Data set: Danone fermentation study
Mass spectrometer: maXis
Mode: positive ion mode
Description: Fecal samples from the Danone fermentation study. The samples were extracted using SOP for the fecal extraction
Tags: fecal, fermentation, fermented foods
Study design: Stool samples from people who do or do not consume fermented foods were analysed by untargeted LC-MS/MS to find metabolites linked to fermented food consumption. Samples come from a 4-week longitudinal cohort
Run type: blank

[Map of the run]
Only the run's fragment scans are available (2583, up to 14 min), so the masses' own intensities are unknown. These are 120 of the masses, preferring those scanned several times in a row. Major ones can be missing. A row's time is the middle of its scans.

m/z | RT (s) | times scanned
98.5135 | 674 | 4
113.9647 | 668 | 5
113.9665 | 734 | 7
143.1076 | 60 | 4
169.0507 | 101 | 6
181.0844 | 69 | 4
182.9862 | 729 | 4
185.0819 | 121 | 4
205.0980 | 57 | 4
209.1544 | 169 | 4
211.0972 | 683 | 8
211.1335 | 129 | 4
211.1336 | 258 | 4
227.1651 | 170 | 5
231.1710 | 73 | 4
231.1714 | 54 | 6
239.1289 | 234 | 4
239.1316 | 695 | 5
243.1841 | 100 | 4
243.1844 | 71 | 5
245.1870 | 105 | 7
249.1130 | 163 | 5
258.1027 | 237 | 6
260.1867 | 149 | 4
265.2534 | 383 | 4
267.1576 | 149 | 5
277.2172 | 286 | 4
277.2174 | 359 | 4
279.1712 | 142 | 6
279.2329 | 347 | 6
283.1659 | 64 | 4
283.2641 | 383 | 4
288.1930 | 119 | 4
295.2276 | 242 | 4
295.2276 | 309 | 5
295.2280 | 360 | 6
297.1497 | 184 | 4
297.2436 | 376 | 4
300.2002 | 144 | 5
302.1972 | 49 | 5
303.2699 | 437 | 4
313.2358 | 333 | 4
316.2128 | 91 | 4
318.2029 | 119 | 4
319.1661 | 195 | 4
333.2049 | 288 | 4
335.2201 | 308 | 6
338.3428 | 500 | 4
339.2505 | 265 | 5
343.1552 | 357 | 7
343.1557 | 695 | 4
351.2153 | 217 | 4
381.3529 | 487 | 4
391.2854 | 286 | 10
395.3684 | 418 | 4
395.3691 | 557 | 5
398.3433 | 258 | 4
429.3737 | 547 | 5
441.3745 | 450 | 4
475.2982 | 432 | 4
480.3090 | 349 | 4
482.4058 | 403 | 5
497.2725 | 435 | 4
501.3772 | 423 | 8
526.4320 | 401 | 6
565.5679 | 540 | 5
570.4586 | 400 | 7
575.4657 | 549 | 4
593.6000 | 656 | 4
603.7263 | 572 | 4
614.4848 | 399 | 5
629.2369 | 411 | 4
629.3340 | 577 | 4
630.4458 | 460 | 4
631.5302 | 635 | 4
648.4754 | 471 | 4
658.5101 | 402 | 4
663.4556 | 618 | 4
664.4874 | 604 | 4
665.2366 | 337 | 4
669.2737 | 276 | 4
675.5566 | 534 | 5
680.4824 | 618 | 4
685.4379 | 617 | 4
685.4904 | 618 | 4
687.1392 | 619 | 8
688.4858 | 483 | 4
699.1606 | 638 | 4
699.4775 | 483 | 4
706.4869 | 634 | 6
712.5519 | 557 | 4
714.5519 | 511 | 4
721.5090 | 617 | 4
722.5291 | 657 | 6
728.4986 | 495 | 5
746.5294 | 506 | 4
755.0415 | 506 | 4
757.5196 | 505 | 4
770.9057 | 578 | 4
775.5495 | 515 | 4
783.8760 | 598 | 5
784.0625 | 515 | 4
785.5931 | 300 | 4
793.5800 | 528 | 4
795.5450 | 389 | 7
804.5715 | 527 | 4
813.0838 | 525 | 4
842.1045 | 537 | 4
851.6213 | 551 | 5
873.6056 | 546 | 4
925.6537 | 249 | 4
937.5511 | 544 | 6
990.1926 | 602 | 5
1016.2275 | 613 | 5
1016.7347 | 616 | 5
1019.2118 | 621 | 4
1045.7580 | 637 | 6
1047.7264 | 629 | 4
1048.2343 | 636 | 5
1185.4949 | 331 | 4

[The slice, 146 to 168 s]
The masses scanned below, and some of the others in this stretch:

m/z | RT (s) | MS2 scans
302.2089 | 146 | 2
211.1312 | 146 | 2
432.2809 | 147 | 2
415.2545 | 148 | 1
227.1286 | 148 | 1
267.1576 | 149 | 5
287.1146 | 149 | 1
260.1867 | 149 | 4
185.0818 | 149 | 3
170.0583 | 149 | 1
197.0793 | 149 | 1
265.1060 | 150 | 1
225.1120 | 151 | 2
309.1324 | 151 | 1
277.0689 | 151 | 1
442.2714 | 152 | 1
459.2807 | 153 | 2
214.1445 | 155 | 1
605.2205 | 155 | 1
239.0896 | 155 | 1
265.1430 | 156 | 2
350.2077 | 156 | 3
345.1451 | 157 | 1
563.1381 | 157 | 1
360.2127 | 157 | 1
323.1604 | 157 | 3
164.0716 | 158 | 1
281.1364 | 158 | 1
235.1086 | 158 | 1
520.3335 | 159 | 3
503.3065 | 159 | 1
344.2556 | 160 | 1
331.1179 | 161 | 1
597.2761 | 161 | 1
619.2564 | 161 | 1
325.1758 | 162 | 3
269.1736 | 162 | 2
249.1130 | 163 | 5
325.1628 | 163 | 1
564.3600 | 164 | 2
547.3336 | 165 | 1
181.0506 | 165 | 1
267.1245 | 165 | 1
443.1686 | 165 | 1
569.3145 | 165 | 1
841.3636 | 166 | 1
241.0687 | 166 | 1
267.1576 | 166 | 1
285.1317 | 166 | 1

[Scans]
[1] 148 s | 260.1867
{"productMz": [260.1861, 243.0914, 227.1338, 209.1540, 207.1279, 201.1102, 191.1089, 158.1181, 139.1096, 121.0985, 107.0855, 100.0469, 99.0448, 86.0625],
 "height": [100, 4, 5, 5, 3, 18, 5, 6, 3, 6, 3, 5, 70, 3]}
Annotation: Ion formula C13H26NO4+; adduct and structure open. Estimated probability 0.96.
Assigned peaks: 260.1861 precursor | 158.1181 C8H16NO2+ | 107.0855 C8H11+ | 99.0448 C5H7O2+

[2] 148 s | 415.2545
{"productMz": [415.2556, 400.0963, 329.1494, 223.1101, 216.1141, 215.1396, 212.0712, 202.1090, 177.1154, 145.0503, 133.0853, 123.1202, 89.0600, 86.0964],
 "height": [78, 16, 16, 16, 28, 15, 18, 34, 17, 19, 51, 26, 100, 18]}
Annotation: Low-mass fragments fit 89.0600 C4H9O2+, 86.0964 C5H12N+.

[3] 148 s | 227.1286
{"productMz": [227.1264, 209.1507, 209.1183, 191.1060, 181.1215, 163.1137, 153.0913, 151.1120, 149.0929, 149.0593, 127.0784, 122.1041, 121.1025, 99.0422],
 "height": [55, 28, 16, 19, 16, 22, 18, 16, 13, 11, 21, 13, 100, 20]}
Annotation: Precursor loses H2O to 209.1183, CH2O2 + H2O to 163.1137. Ranked ion formulas (unconfirmed): C12H19O4+ 0.80. Top candidate: [M+H]+ of C12H18O4. Under C12H19O4+: assigned ions: 209.1183 C12H17O3+, 163.1137 C11H15O+, 153.0913 C9H13O2+, 151.1120 C10H15O+, 121.1025 C9H13+.

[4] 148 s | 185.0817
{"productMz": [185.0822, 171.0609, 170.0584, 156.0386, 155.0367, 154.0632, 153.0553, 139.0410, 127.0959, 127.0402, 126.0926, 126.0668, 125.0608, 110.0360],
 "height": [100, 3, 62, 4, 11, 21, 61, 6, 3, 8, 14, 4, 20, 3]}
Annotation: [M+H]+ of C9H12O4; probably 3,4,5-Trimethoxyphenol, COc1cc(O)cc(OC)c1OC or a near isomer. Estimated probability 0.74. Likely class: Phenols.
Structure candidates for C9H12O4 [M+H]+, most likely first: 50% 3,4,5-Trimethoxyphenol, COc1cc(O)cc(OC)c1OC | 6% 2,3,5-trimethoxyphenol, COc1cc(O)c(OC)c(OC)c1 | 6% 2,4,5-trimethoxyphenol, COc1cc(OC)c(OC)cc1O | 5% 2,4,6-Trimethoxyphenol, COc1cc(OC)c(O)c(OC)c1 | 33% not listed
Assigned peaks: 185.0822 precursor | 170.0584 C8H10O4+• | 154.0632 C8H10O3+• | 153.0553 C8H9O3+ (CH4O lost) | 127.0402 C6H7O3+ (C3H6O lost) | 125.0608 C7H9O2+ (C2H4O2 lost)

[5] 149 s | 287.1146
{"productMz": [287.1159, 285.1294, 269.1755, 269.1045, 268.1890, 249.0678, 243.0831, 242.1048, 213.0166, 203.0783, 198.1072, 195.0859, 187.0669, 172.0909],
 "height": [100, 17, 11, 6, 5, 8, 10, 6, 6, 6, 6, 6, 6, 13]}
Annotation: Best ion formula, uncertain: C14H15N4O3+.

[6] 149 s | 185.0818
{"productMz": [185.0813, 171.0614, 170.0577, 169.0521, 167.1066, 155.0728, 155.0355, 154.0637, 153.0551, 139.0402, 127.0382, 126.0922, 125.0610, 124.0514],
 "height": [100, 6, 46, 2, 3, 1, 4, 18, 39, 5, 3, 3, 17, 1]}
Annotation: C9H12O4, [M+H]+: 3,4,5-Trimethoxyphenol or an isomer (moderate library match). COc1cc(O)cc(OC)c1OC. Belongs to Benzenoids / Phenols.
Assigned peaks: 185.0813 precursor | 170.0577 C8H10O4+• | 155.0355 C7H7O4+ (C2H6 lost) | 154.0637 C8H10O3+• | 153.0551 C8H9O3+ (CH4O lost) | 139.0402 C7H7O3+ (C2H6O lost) | 125.0610 C7H9O2+ (C2H4O2 lost)

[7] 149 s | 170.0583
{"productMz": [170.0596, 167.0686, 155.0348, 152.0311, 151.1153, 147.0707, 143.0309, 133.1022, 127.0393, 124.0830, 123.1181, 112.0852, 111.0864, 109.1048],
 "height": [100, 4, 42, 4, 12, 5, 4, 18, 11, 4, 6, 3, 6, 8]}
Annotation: Unknown.

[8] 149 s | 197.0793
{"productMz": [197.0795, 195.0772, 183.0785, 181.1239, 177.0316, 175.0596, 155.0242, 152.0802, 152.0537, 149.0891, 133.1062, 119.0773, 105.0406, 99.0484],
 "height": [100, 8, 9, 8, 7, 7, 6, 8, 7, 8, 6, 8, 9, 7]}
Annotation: Best ion formula, uncertain: C8H14NaO4+. This scan alone may not settle the call.

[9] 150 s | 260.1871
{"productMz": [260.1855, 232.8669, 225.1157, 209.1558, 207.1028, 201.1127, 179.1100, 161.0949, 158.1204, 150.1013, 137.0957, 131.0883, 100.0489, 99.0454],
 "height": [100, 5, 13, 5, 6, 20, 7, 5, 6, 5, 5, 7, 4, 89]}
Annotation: Ion formula C13H26NO4+; adduct and structure open. Estimated probability 0.92.
Assigned peaks: 260.1855 precursor | 201.1127 C10H17O4+ (C3H9N lost) | 137.0957 C9H13O+ | 99.0454 C5H7O2+

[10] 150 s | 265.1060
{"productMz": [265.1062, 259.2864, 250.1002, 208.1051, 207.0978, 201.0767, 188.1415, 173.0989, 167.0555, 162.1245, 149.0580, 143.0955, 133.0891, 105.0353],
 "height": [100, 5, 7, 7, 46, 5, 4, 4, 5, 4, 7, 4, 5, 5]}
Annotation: Best ion formula, uncertain: C14H17O5+. This scan alone may not settle the call.

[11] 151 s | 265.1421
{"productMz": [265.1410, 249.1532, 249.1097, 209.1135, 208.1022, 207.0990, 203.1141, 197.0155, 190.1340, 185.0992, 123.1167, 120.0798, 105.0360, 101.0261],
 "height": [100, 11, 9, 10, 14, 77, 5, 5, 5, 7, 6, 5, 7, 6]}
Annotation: C13H22NaO4+; most likely C13H22O4 as [M+Na]+. No structure assigned. Estimated probability 0.71.
Assigned peaks: 265.1410 precursor | 249.1097 C12H18NaO4+ (CH4 lost) | 207.0990 C10H16NaO3+ (C3H6O lost) | 123.1167 C9H15+

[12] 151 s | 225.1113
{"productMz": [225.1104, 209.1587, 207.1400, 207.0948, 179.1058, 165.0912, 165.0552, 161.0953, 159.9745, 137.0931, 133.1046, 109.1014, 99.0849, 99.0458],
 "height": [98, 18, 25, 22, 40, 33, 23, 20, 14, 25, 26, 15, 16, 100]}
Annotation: Precursor loses CH2O2 to 179.1058, C2H4O2 to 165.0912, CH2O2 + H2O to 161.0953. Low-mass fragments fit 109.1014 C8H13+.

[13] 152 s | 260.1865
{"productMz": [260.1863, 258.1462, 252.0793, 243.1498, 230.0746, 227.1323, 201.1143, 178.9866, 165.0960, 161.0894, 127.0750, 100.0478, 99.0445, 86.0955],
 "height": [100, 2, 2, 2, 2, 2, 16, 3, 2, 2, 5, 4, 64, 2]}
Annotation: Ion formula C13H26NO4+; adduct and structure open. This scan alone may not settle the call. Estimated probability 0.90.
Assigned peaks: 260.1863 precursor | 201.1143 C10H17O4+ (C3H9N lost) | 127.0750 C7H11O2+ | 99.0445 C5H7O2+

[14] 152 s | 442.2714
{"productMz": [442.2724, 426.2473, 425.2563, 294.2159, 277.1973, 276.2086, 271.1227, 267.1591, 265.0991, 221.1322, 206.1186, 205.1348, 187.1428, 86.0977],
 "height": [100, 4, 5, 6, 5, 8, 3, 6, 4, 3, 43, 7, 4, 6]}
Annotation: C25H36N3O4+; most likely C25H35N3O4 as [M+H]+. No structure assigned. This scan alone may not settle the call. Estimated probability 0.85.
Structure candidates for C25H35N3O4 [M+H]+, most likely first: 11% O=C(CCc1ccccc1O)NCCCCNCCCNC(=O)CCc1ccccc1O (in silico) | 89% not listed
Assigned peaks: 442.2724 precursor | 277.1973 C21H25+ | 276.2086 C16H26N3O+ | 221.1322 C17H17+ | 206.1186 C12H16NO2+ | 205.1348 C12H17N2O+ | 86.0977 C5H12N+

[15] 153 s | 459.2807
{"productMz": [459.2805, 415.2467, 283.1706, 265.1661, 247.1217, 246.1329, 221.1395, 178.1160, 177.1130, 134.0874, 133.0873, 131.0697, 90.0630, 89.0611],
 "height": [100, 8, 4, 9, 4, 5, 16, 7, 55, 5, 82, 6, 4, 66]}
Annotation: C20H42O11, seen as [M+H]+; assigned to decaethylene glycol, OCCOCCOCCOCCOCCOCCOCCOCCOCCOCCO. Estimated probability 0.91. Likely class: Organooxygen compounds.
Structure candidates for C20H42O11 [M+H]+, most likely first: 91% decaethylene glycol, OCCOCCOCCOCCOCCOCCOCCOCCOCCOCCO | 9% not listed
Assigned peaks: 459.2805 precursor | 265.1661 C12H25O6+ | 221.1395 C10H21O5+ | 177.1130 C8H17O4+ | 133.0873 C6H13O3+ | 89.0611 C4H9O2+

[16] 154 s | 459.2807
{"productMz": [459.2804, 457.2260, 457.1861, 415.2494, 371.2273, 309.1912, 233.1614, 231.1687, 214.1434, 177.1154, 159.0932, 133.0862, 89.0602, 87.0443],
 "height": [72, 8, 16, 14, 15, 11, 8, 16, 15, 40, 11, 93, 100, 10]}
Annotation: [M+H]+ of C20H42O11, probably decaethylene glycol, OCCOCCOCCOCCOCCOCCOCCOCCOCCOCCO. Estimated probability 0.82. Likely class: Organooxygen compounds.
Structure candidates for C20H42O11 [M+H]+, most likely first: 82% decaethylene glycol, OCCOCCOCCOCCOCCOCCOCCOCCOCCOCCO | 18% not listed
Assigned peaks: 459.2804 precursor | 371.2273 C16H35O9+ (C4H8O2 lost) | 309.1912 C14H29O7+ | 133.0862 C6H13O3+ | 89.0602 C4H9O2+ | 87.0443 C4H7O2+

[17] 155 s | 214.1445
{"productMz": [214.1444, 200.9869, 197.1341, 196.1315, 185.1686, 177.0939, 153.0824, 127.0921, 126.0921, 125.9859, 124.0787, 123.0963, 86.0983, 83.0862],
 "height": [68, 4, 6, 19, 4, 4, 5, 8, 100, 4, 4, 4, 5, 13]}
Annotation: Ion formula C11H20NO3+; adduct and structure open. This scan alone may not settle the call. Estimated probability 0.97.
Assigned peaks: 214.1444 precursor | 126.0921 C7H12NO+ (C4H8O2 lost) | 83.0862 C6H11+

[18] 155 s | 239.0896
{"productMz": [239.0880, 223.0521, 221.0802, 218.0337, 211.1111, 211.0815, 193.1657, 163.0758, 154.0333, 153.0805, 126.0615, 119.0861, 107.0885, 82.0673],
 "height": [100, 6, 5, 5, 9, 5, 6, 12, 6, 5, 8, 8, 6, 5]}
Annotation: Precursor loses H2O to 221.0802.

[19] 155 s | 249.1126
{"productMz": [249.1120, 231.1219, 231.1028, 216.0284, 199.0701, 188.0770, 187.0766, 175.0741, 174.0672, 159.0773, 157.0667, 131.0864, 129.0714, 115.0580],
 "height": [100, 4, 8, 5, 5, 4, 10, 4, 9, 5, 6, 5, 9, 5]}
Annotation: Ion formula C14H17O4+; adduct and structure open.

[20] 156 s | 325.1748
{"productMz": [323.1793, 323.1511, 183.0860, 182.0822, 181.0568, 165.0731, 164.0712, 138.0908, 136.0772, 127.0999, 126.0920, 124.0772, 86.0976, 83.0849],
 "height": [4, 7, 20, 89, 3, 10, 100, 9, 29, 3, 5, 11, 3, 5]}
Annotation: Best ion formula, uncertain: C16H25N2O5+. This scan alone may not settle the call. Estimated probability 0.80.
Assigned peaks: 182.0822 C9H12NO3+ | 164.0712 C9H10NO2+ | 136.0772 C8H10NO+ | 126.0920 C7H12NO+ | 124.0772 C7H10NO+ | 83.0849 C6H11+

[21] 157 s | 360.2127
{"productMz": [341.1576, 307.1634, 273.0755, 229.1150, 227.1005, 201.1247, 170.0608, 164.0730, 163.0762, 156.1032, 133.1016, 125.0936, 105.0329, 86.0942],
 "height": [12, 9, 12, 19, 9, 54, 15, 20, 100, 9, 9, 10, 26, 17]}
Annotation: Low-mass fragments fit 156.1032 C8H14NO2+, 133.1016 C10H13+.

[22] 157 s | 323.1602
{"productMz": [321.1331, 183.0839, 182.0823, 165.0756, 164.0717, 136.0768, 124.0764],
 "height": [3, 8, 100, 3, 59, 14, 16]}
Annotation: Best ion formula, uncertain: C16H23N2O5+. Estimated probability 0.51.
Assigned peaks: 182.0823 C9H12NO3+ | 164.0717 C9H10NO2+ | 136.0768 C8H10NO+ | 124.0764 C7H10NO+

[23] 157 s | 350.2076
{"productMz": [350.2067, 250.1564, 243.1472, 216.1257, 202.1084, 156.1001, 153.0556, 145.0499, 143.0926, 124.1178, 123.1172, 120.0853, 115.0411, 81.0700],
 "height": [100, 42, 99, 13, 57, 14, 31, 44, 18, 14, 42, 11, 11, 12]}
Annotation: Best ion formula, uncertain: C18H28N3O4+. This spectrum alone may not be enough to confirm it. Estimated probability 0.64.
Assigned peaks: 350.2067 precursor | 250.1564 C13H20N3O2+ | 216.1257 C10H18NO4+ | 202.1084 C9H16NO4+ | 153.0556 C8H9O3+ | 145.0499 C6H9O4+ | 123.1172 C9H15+ | 115.0411 C8H5N+• | 81.0700 C6H9+

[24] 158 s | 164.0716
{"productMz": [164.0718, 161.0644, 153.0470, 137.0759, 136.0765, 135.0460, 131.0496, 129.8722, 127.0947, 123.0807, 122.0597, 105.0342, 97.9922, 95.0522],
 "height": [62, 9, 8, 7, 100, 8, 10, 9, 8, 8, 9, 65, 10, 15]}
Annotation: C9H10NO2+; most likely C9H9NO2 as [M+H]+. No structure assigned. Estimated probability 0.79.
Assigned peaks: 164.0718 precursor | 136.0765 C8H10NO+ (CO lost) | 122.0597 C7H8NO+ (C2H2O lost) | 105.0342 C7H5O+ (C2H5NO lost)

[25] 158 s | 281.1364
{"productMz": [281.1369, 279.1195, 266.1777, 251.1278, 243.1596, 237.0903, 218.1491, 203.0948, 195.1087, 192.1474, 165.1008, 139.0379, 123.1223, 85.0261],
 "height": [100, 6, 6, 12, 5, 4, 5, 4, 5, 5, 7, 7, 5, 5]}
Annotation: Precursor loses CH2O to 251.1278.

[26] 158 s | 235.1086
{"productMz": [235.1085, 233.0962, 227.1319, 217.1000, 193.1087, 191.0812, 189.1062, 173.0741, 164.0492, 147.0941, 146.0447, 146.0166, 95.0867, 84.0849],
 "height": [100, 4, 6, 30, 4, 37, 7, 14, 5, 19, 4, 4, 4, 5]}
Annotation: C12H15N2O3+; most likely C12H14N2O3 as [M+H]+. No structure assigned.

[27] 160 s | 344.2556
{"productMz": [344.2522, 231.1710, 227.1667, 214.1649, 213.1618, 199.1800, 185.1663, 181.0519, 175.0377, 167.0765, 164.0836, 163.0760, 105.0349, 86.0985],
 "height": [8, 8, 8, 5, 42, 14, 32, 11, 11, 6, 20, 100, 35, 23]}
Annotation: C17H34N3O4+; most likely C17H33N3O4 as [M+H]+. No structure assigned. Estimated probability 0.94. Likely class: Polypeptides.
Assigned peaks: 344.2522 precursor | 231.1710 C11H23N2O3+ | 227.1667 C13H23O3+ | 213.1618 C11H21N2O2+ | 185.1663 C10H21N2O+ | 164.0836 C8H10N3O+ | 163.0760 C10H11O2+ | 105.0349 C7H5O+

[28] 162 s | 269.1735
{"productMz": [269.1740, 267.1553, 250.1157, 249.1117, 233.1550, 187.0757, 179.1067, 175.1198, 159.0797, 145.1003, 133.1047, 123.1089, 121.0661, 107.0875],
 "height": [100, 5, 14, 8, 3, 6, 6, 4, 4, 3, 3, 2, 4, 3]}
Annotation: Unassigned.

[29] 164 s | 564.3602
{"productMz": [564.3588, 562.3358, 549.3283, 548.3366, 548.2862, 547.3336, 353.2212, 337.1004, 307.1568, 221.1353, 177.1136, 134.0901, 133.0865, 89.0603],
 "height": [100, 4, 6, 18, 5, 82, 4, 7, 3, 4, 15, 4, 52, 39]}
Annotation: C24H50O13, seen as [M+NH4]+; assigned to dodecaethylene glycol, OCCOCCOCCOCCOCCOCCOCCOCCOCCOCCOCCOCCO. Estimated probability 0.93. Likely class: Organooxygen compounds.
Structure candidates for C24H50O13 [M+NH4]+, most likely first: 93% dodecaethylene glycol, OCCOCCOCCOCCOCCOCCOCCOCCOCCOCCOCCOCCO | 7% not listed
Assigned peaks: 564.3588 precursor | 547.3336 C24H51O13+ (NH3 lost) | 337.1004 C9H21O13+ | 307.1568 C17H23O5+ | 177.1136 C8H17O4+ | 133.0865 C6H13O3+ | 89.0603 C4H9O2+

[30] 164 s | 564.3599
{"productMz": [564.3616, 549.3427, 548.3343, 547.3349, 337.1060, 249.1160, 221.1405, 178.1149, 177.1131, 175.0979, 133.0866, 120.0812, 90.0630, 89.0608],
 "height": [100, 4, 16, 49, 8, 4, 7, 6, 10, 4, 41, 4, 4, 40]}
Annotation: Ion formula C24H54NO13+; adduct and structure open. Estimated probability 1.00. Likely class: Organooxygen compounds.
Assigned peaks: 564.3616 precursor | 548.3343 C23H50NO13+ (CH4 lost) | 547.3349 C24H51O13+ (NH3 lost) | 221.1405 C10H21O5+ | 177.1131 C8H17O4+ | 175.0979 C8H15O4+ | 133.0866 C6H13O3+ | 89.0608 C4H9O2+

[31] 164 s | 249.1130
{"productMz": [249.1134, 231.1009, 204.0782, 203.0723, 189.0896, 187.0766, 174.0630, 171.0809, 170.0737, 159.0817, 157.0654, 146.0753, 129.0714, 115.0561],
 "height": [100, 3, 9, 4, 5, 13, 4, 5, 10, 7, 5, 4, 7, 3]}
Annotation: Ion formula C14H17O4+; adduct and structure open. Estimated probability 1.00.
Assigned peaks: 249.1134 precursor | 204.0782 C12H12O3+• | 203.0723 C12H11O3+ (C2H6O lost) | 187.0766 C12H11O2+ (C2H6O2 lost) | 171.0809 C12H11O+ (C2H6O3 lost) | 170.0737 C12H10O+• | 159.0817 C11H11O+ (C3H6O3 lost) | 157.0654 C11H9O+ (C3H8O3 lost) | 129.0714 C10H9+

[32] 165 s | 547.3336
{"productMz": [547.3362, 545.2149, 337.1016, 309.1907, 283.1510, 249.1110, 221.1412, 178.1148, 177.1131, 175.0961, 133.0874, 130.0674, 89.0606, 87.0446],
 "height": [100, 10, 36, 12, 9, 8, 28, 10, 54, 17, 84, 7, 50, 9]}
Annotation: Elutes with scan 29, and together they fit one molecule, C24H50O13, as [M+NH4]+ there and [M+H]+ here. [M+H]+ of C24H50O13, probably dodecaethylene glycol, OCCOCCOCCOCCOCCOCCOCCOCCOCCOCCOCCOCCO. Estimated probability 0.72. Likely class: Organooxygen compounds.
Structure candidates for C24H50O13 [M+H]+, most likely first: 72% dodecaethylene glycol, OCCOCCOCCOCCOCCOCCOCCOCCOCCOCCOCCOCCO | 28% not listed
Assigned peaks: 547.3362 precursor | 337.1016 C9H21O13+ | 309.1907 C14H29O7+ | 283.1510 C22H19+ | 177.1131 C8H17O4+ | 175.0961 C8H15O4+ | 133.0874 C6H13O3+ | 89.0606 C4H9O2+ | 87.0446 C4H7O2+

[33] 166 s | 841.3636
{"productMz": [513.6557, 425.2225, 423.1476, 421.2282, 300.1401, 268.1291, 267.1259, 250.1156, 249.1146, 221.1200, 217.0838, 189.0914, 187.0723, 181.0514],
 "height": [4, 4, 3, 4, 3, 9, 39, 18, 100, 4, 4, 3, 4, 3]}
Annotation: Ion formula C44H57O16+; adduct and structure open. Estimated probability 0.94.
Assigned peaks: 267.1259 C14H19O5+ | 249.1146 C14H17O4+

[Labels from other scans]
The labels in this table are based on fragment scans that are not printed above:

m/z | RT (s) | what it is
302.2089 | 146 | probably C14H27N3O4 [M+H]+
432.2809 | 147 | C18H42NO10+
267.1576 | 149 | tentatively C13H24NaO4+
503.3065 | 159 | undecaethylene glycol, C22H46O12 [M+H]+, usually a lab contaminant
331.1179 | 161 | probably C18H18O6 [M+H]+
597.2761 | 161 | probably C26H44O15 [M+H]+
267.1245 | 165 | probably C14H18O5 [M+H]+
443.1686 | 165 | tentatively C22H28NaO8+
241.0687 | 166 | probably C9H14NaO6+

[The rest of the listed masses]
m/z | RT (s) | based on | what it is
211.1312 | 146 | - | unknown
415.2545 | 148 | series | probably a PEG-type polymer or detergent, in a series 44.026 Da apart in neutral mass
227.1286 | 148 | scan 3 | unknown
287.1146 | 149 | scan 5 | tentatively C14H15N4O3+
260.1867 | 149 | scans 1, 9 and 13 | C13H26NO4+
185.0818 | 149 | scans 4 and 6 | likely 3,4,5-Trimethoxyphenol or an isomer, C9H12O4 [M+H]+
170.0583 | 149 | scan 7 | unknown
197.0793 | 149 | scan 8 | tentatively C8H14NaO4+
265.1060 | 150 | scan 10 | tentatively C14H17O5+
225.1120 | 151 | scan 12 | unknown
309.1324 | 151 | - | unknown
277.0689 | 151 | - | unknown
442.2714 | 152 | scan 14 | probably C25H35N3O4 [M+H]+
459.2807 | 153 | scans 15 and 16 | decaethylene glycol, C20H42O11 [M+H]+, usually a lab contaminant
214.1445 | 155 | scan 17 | probably C11H20NO3+
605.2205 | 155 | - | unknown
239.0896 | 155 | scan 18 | unknown
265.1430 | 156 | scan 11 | probably C13H22O4 [M+Na]+
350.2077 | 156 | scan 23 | tentatively C18H28N3O4+
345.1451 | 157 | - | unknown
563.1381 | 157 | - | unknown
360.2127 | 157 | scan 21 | unknown
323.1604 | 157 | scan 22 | tentatively C16H23N2O5+
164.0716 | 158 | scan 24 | probably C9H9NO2 [M+H]+
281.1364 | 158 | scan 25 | unknown
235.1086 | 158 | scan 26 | probably C12H14N2O3 [M+H]+
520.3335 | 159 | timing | probably [M+NH4]+ of the molecule that gives 503.3065 (undecaethylene glycol), usually a lab contaminant
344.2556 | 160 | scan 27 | probably C17H33N3O4 [M+H]+
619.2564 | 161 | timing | probably [M+Na]+ of the molecule that gives 597.2761 (C26H44O15)
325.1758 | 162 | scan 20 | tentatively C16H25N2O5+
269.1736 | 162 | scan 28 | unknown
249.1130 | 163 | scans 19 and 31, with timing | probably [M+H-H2O]+ of the molecule that gives 267.1245 (C14H18O5)
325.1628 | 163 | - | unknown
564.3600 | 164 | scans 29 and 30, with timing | probably [M+NH4]+ of the molecule that gives 547.3336 (likely dodecaethylene glycol), usually a lab contaminant
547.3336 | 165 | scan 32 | likely dodecaethylene glycol, C24H50O13 [M+H]+, usually a lab contaminant
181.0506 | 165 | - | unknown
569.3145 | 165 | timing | probably [M+Na]+ of the molecule that gives 547.3336 (likely dodecaethylene glycol), usually a lab contaminant
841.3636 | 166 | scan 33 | C44H57O16+
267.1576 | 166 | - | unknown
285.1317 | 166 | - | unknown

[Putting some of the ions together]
- At 159 s, 2 masses probably come from one molecule, undecaethylene glycol (C22H46O12), usually a lab contaminant: 503.3065 [M+H]+ and 520.3335 [M+NH4]+.
- At 161 s, 2 masses probably come from one molecule, C26H44O15: 597.2761 [M+H]+ and 619.2564 [M+Na]+.
- At 165 s, 3 masses probably come from one molecule, likely dodecaethylene glycol (C24H50O13), usually a lab contaminant: 547.3336 [M+H]+, 569.3145 [M+Na]+ and 564.3600 [M+NH4]+.
- At 165 s, 2 masses probably come from one molecule, C14H18O5: 267.1245 [M+H]+ and 249.1130 [M+H-H2O]+.